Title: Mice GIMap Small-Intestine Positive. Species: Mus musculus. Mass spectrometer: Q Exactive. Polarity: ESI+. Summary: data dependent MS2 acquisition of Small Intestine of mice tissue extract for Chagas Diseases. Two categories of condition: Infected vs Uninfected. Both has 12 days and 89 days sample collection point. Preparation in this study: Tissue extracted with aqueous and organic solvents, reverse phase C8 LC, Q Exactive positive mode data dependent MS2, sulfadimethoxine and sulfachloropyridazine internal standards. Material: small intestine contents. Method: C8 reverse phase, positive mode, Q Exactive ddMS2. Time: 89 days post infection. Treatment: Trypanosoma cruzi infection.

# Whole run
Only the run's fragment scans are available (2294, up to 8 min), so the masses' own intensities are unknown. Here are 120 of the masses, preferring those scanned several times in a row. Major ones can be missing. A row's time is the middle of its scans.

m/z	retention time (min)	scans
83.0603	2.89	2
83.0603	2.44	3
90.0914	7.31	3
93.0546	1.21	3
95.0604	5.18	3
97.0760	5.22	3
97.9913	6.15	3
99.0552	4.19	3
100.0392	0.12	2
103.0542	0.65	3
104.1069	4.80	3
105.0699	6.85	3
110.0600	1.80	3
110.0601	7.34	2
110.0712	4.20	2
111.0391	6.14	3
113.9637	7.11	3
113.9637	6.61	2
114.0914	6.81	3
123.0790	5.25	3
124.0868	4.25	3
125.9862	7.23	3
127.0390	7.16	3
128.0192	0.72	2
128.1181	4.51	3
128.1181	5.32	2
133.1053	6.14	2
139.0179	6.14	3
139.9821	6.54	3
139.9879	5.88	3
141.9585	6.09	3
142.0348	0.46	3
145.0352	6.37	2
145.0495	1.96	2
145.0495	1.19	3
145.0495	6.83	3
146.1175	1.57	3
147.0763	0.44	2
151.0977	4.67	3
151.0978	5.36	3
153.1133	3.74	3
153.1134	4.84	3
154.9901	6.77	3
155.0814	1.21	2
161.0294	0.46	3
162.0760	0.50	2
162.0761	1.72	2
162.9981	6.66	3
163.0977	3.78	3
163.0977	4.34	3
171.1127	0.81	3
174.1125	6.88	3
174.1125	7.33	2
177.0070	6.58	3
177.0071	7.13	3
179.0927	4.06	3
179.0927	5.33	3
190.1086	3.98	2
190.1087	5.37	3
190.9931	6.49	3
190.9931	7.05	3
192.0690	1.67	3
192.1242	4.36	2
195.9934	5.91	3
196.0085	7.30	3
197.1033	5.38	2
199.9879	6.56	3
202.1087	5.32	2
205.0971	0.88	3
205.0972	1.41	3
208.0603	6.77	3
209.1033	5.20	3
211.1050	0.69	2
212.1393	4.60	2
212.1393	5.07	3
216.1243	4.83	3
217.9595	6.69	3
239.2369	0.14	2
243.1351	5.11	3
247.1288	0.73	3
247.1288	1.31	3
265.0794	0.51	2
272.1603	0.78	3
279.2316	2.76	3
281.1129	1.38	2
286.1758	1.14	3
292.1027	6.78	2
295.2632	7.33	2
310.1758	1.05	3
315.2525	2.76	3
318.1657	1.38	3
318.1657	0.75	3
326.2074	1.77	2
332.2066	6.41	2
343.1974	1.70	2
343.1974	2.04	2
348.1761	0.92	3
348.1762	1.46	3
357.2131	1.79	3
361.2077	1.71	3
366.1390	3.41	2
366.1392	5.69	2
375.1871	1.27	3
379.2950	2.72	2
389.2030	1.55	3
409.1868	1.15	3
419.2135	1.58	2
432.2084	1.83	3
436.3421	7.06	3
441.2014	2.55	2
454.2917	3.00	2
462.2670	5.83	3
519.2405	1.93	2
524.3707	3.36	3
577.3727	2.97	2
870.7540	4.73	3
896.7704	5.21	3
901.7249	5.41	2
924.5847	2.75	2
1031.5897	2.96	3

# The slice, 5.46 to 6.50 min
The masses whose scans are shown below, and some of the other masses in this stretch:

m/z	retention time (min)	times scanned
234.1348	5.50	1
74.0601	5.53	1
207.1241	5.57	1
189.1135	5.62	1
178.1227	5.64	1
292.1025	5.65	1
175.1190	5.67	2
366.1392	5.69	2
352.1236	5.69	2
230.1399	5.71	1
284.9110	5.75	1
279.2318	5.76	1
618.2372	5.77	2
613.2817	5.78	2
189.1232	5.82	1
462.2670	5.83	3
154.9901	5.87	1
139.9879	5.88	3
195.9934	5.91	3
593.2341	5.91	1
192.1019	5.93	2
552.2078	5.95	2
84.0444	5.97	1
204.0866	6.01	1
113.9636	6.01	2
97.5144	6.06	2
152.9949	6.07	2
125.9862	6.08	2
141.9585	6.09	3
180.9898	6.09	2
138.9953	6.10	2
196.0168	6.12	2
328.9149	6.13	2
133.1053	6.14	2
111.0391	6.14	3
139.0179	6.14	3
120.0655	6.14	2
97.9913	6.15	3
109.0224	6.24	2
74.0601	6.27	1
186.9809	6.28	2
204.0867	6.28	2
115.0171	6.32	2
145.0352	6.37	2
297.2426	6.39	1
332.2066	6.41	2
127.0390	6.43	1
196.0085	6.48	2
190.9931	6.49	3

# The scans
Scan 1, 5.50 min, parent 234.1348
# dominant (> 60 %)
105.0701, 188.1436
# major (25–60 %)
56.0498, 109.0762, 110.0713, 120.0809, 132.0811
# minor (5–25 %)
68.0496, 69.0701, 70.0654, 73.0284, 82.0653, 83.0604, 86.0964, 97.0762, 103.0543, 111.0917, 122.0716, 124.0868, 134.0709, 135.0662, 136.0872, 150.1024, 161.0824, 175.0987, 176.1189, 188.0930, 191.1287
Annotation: The ion is C11H16N5O+. Another ion of the same compound would help confirm this. Estimated probability 0.96.
Peak formulas, by exact mass: 56.0498 = C3H6N+; 68.0496 = C4H6N+; 69.0701 = C5H9+; 70.0654 = C4H8N+; 82.0653 = C5H8N+; 83.0604 = C4H7N2+; 86.0964 = C5H12N+; 97.0762 = C5H9N2+; 103.0543 = C8H7+; 105.0701 = C8H9+; 109.0762 = C6H9N2+; 110.0713 = C5H8N3+; 111.0917 = C6H11N2+; 120.0809 = C8H10N+; 122.0716 = C6H8N3+; 124.0868 = C6H10N3+; 132.0811 = C9H10N+; 134.0709 = C7H8N3+; 135.0662 = C6H7N4+ (loss of C5H9NO); 136.0872 = C7H10N3+ (loss of C4H6N2O); 150.1024 = C8H12N3+ (loss of C3H4N2O); 161.0824 = C8H9N4+ (loss of C3H7NO); 176.1189 = C10H14N3+ (loss of CH2N2O); 188.0930 = C9H10N5+ (loss of C2H6O); 191.1287 = C10H15N4+ (loss of HNCO)

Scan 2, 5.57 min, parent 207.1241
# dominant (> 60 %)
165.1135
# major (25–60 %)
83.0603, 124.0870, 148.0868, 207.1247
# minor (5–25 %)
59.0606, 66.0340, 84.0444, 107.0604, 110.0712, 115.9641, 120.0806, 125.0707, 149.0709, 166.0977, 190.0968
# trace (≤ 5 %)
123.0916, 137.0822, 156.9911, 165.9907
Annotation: C10H15N4O+; most likely C10H14N4O as [M+H]+. No structure assigned. Estimated probability 0.93.
Peak formulas, by exact mass: 59.0606 = C2H7N2+; 66.0340 = C4H4N+; 83.0603 = C4H7N2+; 84.0444 = C4H6NO+; 107.0604 = C6H7N2+; 110.0712 = C5H8N3+ (loss of C5H7NO); 120.0806 = C8H10N+ (loss of C2H5N3O); 123.0916 = C7H11N2+ (loss of C3H4N2O); 124.0870 = C6H10N3+ (loss of C4H5NO); 125.0707 = C6H9N2O+ (loss of C4H6N2); 148.0868 = C8H10N3+ (loss of C2H5NO); 149.0709 = C8H9N2O+ (loss of C2H6N2); 165.1135 = C8H13N4+ (loss of C2H2O); 166.0977 = C8H12N3O+ (loss of C2H3N); 190.0968 = C10H12N3O+ (loss of NH3); 207.1247 = precursor

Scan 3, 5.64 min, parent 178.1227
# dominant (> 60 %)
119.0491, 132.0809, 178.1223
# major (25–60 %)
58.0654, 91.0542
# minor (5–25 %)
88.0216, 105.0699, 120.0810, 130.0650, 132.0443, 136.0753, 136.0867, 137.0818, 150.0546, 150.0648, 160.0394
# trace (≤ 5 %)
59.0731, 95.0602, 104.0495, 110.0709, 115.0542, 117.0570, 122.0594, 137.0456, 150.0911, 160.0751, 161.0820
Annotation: The ion is C11H16NO+. Estimated probability 0.96.
Peak formulas, by exact mass: 58.0654 = C3H8N+; 91.0542 = C7H7+ (loss of C4H9NO); 104.0495 = C7H6N+ (loss of C4H10O); 105.0699 = C8H9+ (loss of C3H7NO); 115.0542 = C9H7+; 119.0491 = C8H7O+ (loss of C3H9N); 120.0810 = C8H10N+ (loss of C3H6O); 122.0594 = C7H8NO+ (loss of C4H8); 130.0650 = C9H8N+; 132.0809 = C9H10N+ (loss of C2H6O); 136.0753 = C8H10NO+ (loss of C3H6); 150.0911 = C9H12NO+ (loss of C2H4); 178.1223 = precursor

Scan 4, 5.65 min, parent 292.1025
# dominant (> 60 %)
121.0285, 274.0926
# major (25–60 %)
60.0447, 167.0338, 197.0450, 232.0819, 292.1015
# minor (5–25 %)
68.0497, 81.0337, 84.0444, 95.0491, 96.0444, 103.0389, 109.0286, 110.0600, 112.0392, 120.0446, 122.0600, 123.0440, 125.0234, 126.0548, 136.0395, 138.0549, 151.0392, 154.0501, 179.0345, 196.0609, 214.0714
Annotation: The ion is C11H18NO8+. Estimated probability 1.00.
Peak formulas, by exact mass: 60.0447 = C2H6NO+; 68.0497 = C4H6N+; 81.0337 = C5H5O+; 84.0444 = C4H6NO+; 95.0491 = C6H7O+; 96.0444 = C5H6NO+; 103.0389 = C4H7O3+; 109.0286 = C6H5O2+; 110.0600 = C6H8NO+; 112.0392 = C5H6NO2+; 120.0446 = C7H6NO+; 121.0285 = C7H5O2+; 122.0600 = C7H8NO+; 123.0440 = C7H7O2+; 125.0234 = C6H5O3+; 126.0548 = C6H8NO2+; 136.0395 = C7H6NO2+; 138.0549 = C7H8NO2+; 151.0392 = C8H7O3+; 154.0501 = C7H8NO3+; 167.0338 = C8H7O4+; 179.0345 = C9H7O4+; 196.0609 = C9H10NO4+; 197.0450 = C9H9O5+; 214.0714 = C9H12NO5+ (loss of C2H6O3); 232.0819 = C9H14NO6+ (loss of C2H4O2); 274.0926 = C11H16NO7+ (loss of H2O); 292.1015 = precursor

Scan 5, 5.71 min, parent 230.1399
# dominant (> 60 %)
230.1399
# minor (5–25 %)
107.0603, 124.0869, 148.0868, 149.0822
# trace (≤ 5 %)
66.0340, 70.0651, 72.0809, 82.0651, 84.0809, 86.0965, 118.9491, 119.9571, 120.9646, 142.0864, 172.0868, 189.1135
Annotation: The ion is C12H16N5+. Estimated probability 1.00. Class: Diazines.
Peak formulas, by exact mass: 66.0340 = C4H4N+; 70.0651 = C4H8N+; 72.0809 = C4H10N+; 82.0651 = C5H8N+; 86.0965 = C5H12N+; 107.0603 = C6H7N2+; 124.0869 = C6H10N3+; 148.0868 = C8H10N3+ (loss of C4H6N2); 149.0822 = C7H9N4+ (loss of C5H7N); 172.0868 = C10H10N3+ (loss of C2H6N2); 189.1135 = C10H13N4+ (loss of C2H3N); 230.1399 = precursor

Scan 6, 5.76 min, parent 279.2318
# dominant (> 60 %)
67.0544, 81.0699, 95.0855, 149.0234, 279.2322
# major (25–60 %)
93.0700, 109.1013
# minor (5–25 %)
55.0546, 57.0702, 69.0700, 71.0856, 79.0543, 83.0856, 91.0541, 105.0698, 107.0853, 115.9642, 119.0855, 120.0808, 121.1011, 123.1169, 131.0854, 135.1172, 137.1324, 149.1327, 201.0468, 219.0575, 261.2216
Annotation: Formula only (level 4): ion C18H31O2+; adduct uncertain.
Peak formulas, by exact mass: 55.0546 = C4H7+; 57.0702 = C4H9+; 67.0544 = C5H7+; 69.0700 = C5H9+; 71.0856 = C5H11+; 79.0543 = C6H7+; 81.0699 = C6H9+; 83.0856 = C6H11+; 91.0541 = C7H7+; 93.0700 = C7H9+; 95.0855 = C7H11+; 105.0698 = C8H9+; 107.0853 = C8H11+; 109.1013 = C8H13+; 119.0855 = C9H11+; 121.1011 = C9H13+; 123.1169 = C9H15+; 131.0854 = C10H11+; 135.1172 = C10H15+; 137.1324 = C10H17+; 149.1327 = C11H17+; 261.2216 = C18H29O+ (loss of H2O); 279.2322 = precursor

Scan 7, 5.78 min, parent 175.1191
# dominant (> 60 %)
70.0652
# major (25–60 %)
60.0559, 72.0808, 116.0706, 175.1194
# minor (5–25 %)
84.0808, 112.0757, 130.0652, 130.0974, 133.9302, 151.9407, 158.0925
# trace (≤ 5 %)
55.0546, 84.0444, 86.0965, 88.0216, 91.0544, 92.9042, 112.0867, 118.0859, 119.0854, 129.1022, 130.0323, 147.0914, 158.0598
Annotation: C6H15N4O2+; most likely C6H14N4O2 as [M+H]+. No structure assigned. Estimated probability 0.88. Class: Carboxylic acids and derivatives.
Structure candidates for C6H14N4O2 [M+H]+, most likely first: Arginine, NC(N)=NCCCC(N)C(=O)O: 40%; none of these: 60%
Peak formulas, by exact mass: 70.0652 = C4H8N+; 72.0808 = C4H10N+; 84.0808 = C5H10N+ (loss of CH5N3O2); 112.0867 = C5H10N3+ (loss of CH5NO2); 116.0706 = C5H10NO2+ (loss of CH5N3); 118.0859 = C5H12NO2+ (loss of CH3N3); 130.0974 = C5H12N3O+ (loss of CH3NO); 158.0925 = C6H12N3O2+ (loss of NH3); 175.1194 = precursor

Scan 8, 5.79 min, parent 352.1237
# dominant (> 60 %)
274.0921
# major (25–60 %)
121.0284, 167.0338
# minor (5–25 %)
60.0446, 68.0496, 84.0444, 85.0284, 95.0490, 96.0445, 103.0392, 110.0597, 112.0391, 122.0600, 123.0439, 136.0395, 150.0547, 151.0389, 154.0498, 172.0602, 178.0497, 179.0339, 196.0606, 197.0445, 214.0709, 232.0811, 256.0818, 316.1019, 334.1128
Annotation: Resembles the [M+H]+ spectrum of Aceneuramic acid (CC(=O)NC(C(O)CC(=O)C(=O)O)C(O)C(O)C(O)CO, m/z 310.1133); the precursor differs by +C2H2O. Likely C13H21NO10, observed as [M+H]+. Probably an acetyl group added; the site is not known.
Peak formulas, by exact mass: 60.0446 = C2H6NO+; 68.0496 = C4H6N+; 84.0444 = C4H6NO+; 85.0284 = C4H5O2+; 95.0490 = C6H7O+; 96.0445 = C5H6NO+; 103.0392 = C4H7O3+; 110.0597 = C6H8NO+; 112.0391 = C5H6NO2+; 121.0284 = C7H5O2+; 122.0600 = C7H8NO+; 123.0439 = C7H7O2+; 136.0395 = C7H6NO2+; 150.0547 = C8H8NO2+; 151.0389 = C8H7O3+; 154.0498 = C7H8NO3+; 167.0338 = C8H7O4+; 172.0602 = C7H10NO4+; 178.0497 = C9H8NO3+; 179.0339 = C9H7O4+; 214.0709 = C9H12NO5+; 232.0811 = C9H14NO6+; 256.0818 = C11H14NO6+; 274.0921 = C11H16NO7+ (loss of C2H6O3); 316.1019 = C13H18NO8+ (loss of 2 H2O); 334.1128 = C13H20NO9+ (loss of H2O)

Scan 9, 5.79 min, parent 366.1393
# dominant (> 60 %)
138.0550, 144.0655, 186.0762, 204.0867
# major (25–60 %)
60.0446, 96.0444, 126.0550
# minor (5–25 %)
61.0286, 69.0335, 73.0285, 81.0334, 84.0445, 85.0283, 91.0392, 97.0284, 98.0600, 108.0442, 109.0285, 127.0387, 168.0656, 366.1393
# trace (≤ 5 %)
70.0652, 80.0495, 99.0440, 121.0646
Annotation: The ion is C14H24NO10+. Estimated probability 1.00. Class: Organooxygen compounds.
Peak formulas, by exact mass: 60.0446 = C2H6NO+; 61.0286 = C2H5O2+; 69.0335 = C4H5O+; 70.0652 = C4H8N+; 73.0285 = C3H5O2+; 81.0334 = C5H5O+; 84.0445 = C4H6NO+; 85.0283 = C4H5O2+; 91.0392 = C3H7O3+; 96.0444 = C5H6NO+; 97.0284 = C5H5O2+; 98.0600 = C5H8NO+; 99.0440 = C5H7O2+; 108.0442 = C6H6NO+; 109.0285 = C6H5O2+; 121.0646 = C8H9O+; 126.0550 = C6H8NO2+; 127.0387 = C6H7O3+; 138.0550 = C7H8NO2+; 144.0655 = C6H10NO3+; 168.0656 = C8H10NO3+; 186.0762 = C8H12NO4+; 204.0867 = C8H14NO5+; 366.1393 = precursor

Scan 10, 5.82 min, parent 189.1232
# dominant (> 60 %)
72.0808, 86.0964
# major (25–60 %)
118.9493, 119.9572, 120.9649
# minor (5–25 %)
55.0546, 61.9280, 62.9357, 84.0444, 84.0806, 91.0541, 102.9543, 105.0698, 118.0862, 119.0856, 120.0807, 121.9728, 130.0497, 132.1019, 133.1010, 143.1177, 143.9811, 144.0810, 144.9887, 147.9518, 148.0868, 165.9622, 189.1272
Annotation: C8H17N2O3+; most likely C8H16N2O3 as [M+H]+. No structure assigned. Estimated probability 0.95.
Peak formulas, by exact mass: 55.0546 = C4H7+; 72.0808 = C4H10N+; 84.0444 = C4H6NO+; 84.0806 = C5H10N+; 86.0964 = C5H12N+; 91.0541 = C7H7+; 118.0862 = C5H12NO2+ (loss of C3H5NO); 130.0497 = C5H8NO3+ (loss of C3H9N); 132.1019 = C6H14NO2+ (loss of C2H3NO); 143.1177 = C7H15N2O+ (loss of CH2O2)

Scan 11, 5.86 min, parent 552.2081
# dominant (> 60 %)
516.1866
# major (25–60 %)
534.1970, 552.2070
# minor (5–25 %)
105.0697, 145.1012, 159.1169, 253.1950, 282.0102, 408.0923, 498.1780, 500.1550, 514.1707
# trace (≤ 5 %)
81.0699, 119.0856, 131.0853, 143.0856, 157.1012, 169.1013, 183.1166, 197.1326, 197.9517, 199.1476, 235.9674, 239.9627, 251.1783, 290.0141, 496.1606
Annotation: The ion is best explained as C26H34NO12+.
Peak formulas, by exact mass: 105.0697 = C8H9+; 143.0856 = C11H11+; 145.1012 = C11H13+; 157.1012 = C12H13+; 159.1169 = C12H15+; 239.9627 = C4H2NO11+; 253.1950 = C19H25+; 290.0141 = C9H8NO10+; 408.0923 = C18H18NO10+; 500.1550 = C25H26NO10+; 516.1866 = C26H30NO10+ (loss of 2 H2O); 534.1970 = C26H32NO11+ (loss of H2O); 552.2070 = precursor

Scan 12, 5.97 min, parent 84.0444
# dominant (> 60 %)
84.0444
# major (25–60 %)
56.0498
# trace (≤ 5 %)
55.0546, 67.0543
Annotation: The ion is C4H6NO+. May be an in-source fragment. Estimated probability 0.99.
Peak formulas, by exact mass: 56.0498 = C3H6N+ (loss of CO); 84.0444 = precursor

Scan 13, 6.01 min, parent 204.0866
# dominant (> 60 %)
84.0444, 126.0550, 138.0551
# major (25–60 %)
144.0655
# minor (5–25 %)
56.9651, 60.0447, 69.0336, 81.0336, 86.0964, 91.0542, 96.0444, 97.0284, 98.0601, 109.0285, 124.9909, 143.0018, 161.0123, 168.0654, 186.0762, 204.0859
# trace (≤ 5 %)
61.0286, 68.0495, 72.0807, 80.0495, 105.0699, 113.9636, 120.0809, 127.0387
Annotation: Neutral formula C8H15NO6 ([M+H-H2O]+); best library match N-acetylglucosamine, SMILES C(C)(=O)NC1C(O)OC(CO)C(O)C1O. Ambiguous: N-Acetyl-D-Mannosamine (CC(=O)NC(C=O)C(O)C(O)C(O)CO) fits too.
Peak formulas, by exact mass: 60.0447 = C2H6NO+; 61.0286 = C2H5O2+; 68.0495 = C4H6N+; 69.0336 = C4H5O+; 80.0495 = C5H6N+; 81.0336 = C5H5O+; 84.0444 = C4H6NO+; 86.0964 = C5H12N+; 96.0444 = C5H6NO+; 97.0284 = C5H5O2+; 98.0601 = C5H8NO+; 109.0285 = C6H5O2+; 126.0550 = C6H8NO2+ (loss of C2H6O3); 127.0387 = C6H7O3+ (loss of C2H7NO2); 138.0551 = C7H8NO2+; 144.0655 = C6H10NO3+ (loss of C2H4O2); 168.0654 = C8H10NO3+ (loss of 2 H2O); 186.0762 = C8H12NO4+ (loss of H2O); 204.0859 = precursor

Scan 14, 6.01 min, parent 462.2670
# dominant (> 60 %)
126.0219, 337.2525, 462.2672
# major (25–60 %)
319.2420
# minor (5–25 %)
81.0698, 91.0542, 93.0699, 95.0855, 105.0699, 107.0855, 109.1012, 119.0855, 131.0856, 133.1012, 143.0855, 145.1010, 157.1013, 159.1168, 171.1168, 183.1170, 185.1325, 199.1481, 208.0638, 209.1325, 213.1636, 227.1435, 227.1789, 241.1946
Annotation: Level 3: related to the [M+H-2H2O]+ ion of Taurocholic acid, CC(CCC(O)=NCCS(=O)(=O)O)C1CCC2C3C(O)CC4CC(O)CCC4(C)C3CC(O)C12C, with -H2O (-18.0106 Da). Ion formula C26H40NO4S+. The formula is firmer than the structure.
Peak formulas, by exact mass: 81.0698 = C6H9+; 91.0542 = C7H7+; 93.0699 = C7H9+; 95.0855 = C7H11+; 105.0699 = C8H9+; 107.0855 = C8H11+; 109.1012 = C8H13+; 119.0855 = C9H11+; 126.0219 = C2H8NO3S+; 131.0856 = C10H11+; 133.1012 = C10H13+; 143.0855 = C11H11+; 145.1010 = C11H13+; 157.1013 = C12H13+; 159.1168 = C12H15+; 171.1168 = C13H15+; 183.1170 = C14H15+; 185.1325 = C14H17+; 199.1481 = C15H19+; 208.0638 = C7H14NO4S+; 209.1325 = C16H17+; 213.1636 = C16H21+; 227.1789 = C17H23+; 241.1946 = C18H25+; 319.2420 = C24H31+; 337.2525 = C24H33O+; 462.2672 = precursor

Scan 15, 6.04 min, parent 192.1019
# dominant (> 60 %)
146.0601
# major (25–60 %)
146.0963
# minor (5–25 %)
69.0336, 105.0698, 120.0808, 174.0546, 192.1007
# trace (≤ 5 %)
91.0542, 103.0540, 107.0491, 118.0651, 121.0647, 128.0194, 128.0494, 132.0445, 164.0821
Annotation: The ion is C11H14NO2+. Estimated probability 0.99.
Peak formulas, by exact mass: 69.0336 = C4H5O+; 91.0542 = C7H7+; 105.0698 = C8H9+ (loss of C3H5NO2); 118.0651 = C8H8N+ (loss of C3H6O2); 120.0808 = C8H10N+ (loss of C3H4O2); 132.0445 = C8H6NO+ (loss of C3H8O); 146.0601 = C9H8NO+ (loss of C2H6O); 146.0963 = C10H12N+ (loss of CH2O2); 192.1007 = precursor

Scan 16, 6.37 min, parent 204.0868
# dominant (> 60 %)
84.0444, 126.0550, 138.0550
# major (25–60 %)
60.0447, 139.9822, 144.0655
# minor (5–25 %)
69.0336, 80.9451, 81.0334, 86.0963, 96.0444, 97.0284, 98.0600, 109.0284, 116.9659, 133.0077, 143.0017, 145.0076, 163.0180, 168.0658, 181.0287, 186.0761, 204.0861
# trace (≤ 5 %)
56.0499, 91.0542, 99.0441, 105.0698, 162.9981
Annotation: The ion is C8H14NO5+. Estimated probability 1.00. Class: Organooxygen compounds.
Peak formulas, by exact mass: 56.0499 = C3H6N+; 60.0447 = C2H6NO+; 69.0336 = C4H5O+; 81.0334 = C5H5O+; 84.0444 = C4H6NO+; 86.0963 = C5H12N+; 91.0542 = C7H7+; 96.0444 = C5H6NO+; 97.0284 = C5H5O2+; 98.0600 = C5H8NO+; 99.0441 = C5H7O2+; 109.0284 = C6H5O2+; 126.0550 = C6H8NO2+ (loss of C2H6O3); 138.0550 = C7H8NO2+; 144.0655 = C6H10NO3+ (loss of C2H4O2); 168.0658 = C8H10NO3+ (loss of 2 H2O); 186.0761 = C8H12NO4+ (loss of H2O); 204.0861 = precursor

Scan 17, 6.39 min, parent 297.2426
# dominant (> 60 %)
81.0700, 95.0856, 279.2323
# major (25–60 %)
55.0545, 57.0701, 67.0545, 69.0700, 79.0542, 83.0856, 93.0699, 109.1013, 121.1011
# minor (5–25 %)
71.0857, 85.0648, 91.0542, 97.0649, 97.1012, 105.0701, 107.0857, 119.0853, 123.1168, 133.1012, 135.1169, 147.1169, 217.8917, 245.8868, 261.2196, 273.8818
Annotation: The ion is C18H33O3+. Estimated probability 1.00.
Peak formulas, by exact mass: 55.0545 = C4H7+; 57.0701 = C4H9+; 67.0545 = C5H7+; 69.0700 = C5H9+; 71.0857 = C5H11+; 79.0542 = C6H7+; 81.0700 = C6H9+; 83.0856 = C6H11+; 85.0648 = C5H9O+; 91.0542 = C7H7+; 93.0699 = C7H9+; 95.0856 = C7H11+; 97.0649 = C6H9O+; 97.1012 = C7H13+; 105.0701 = C8H9+; 107.0857 = C8H11+; 109.1013 = C8H13+; 119.0853 = C9H11+; 121.1011 = C9H13+; 123.1168 = C9H15+; 133.1012 = C10H13+; 135.1169 = C10H15+; 147.1169 = C11H15+; 279.2323 = C18H31O2+ (loss of H2O)

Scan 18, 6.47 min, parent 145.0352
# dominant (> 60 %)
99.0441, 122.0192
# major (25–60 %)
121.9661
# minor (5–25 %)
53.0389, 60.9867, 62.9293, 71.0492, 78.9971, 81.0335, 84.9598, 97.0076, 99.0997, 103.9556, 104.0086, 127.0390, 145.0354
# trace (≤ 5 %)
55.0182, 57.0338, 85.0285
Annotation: Likely inorganic or metal-containing ion. This scan alone may not settle the call. Estimated probability 0.78.

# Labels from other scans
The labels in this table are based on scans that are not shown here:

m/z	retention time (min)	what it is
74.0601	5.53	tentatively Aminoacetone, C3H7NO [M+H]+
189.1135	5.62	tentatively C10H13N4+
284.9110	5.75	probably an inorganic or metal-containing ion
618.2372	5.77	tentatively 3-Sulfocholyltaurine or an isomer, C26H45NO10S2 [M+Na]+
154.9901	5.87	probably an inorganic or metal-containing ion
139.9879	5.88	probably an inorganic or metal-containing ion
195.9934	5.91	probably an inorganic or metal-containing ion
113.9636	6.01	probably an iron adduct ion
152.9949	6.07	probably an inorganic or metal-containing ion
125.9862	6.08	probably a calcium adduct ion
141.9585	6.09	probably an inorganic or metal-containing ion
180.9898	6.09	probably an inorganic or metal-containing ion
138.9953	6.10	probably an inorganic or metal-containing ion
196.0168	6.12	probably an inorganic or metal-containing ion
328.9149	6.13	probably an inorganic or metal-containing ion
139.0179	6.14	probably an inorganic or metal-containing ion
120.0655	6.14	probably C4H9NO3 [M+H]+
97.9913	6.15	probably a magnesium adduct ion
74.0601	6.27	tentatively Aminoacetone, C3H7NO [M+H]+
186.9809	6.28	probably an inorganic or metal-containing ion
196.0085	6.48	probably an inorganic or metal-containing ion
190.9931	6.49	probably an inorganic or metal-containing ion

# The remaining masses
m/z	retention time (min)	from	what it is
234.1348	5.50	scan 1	probably C11H16N5O+
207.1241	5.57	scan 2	probably C10H14N4O [M+H]+
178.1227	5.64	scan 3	C11H16NO+
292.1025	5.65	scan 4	C11H18NO8+
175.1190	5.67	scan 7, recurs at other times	probably C6H14N4O2 [M+H]+ (perhaps background, or a peak's tail)
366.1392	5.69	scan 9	C14H24NO10+
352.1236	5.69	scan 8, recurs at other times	probably C13H21NO10 [M+H]+ (perhaps background, or a peak's tail)
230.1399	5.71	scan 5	C12H16N5+
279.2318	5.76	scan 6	C18H31O2+
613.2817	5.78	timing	probably [M+NH4]+ of the molecule that gives 618.2372 (tentatively 3-Sulfocholyltaurine or an isomer)
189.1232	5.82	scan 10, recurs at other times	probably C8H16N2O3 [M+H]+ (perhaps background, or a peak's tail)
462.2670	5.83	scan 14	C26H40NO4S+
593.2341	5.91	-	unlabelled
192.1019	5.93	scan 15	C11H14NO2+
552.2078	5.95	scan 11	C26H34NO12+
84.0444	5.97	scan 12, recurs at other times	C4H6NO+ (perhaps background, or a peak's tail)
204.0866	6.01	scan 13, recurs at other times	putatively N-acetylglucosamine or an isomer, C8H15NO6 [M+H-H2O]+ (perhaps background, or a peak's tail)
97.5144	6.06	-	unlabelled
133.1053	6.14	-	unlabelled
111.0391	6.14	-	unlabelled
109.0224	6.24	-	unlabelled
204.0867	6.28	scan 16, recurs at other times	C8H14NO5+ (perhaps background, or a peak's tail)
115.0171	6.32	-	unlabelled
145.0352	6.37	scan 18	probably an inorganic or metal-containing ion
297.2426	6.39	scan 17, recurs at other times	C18H33O3+ (perhaps background, or a peak's tail)
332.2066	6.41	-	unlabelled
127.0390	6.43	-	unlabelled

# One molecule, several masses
- At 5.77 min, 2 masses probably come from one molecule, tentatively 3-Sulfocholyltaurine or an isomer (C26H45NO10S2): 618.2372 [M+Na]+ and 613.2817 [M+NH4]+.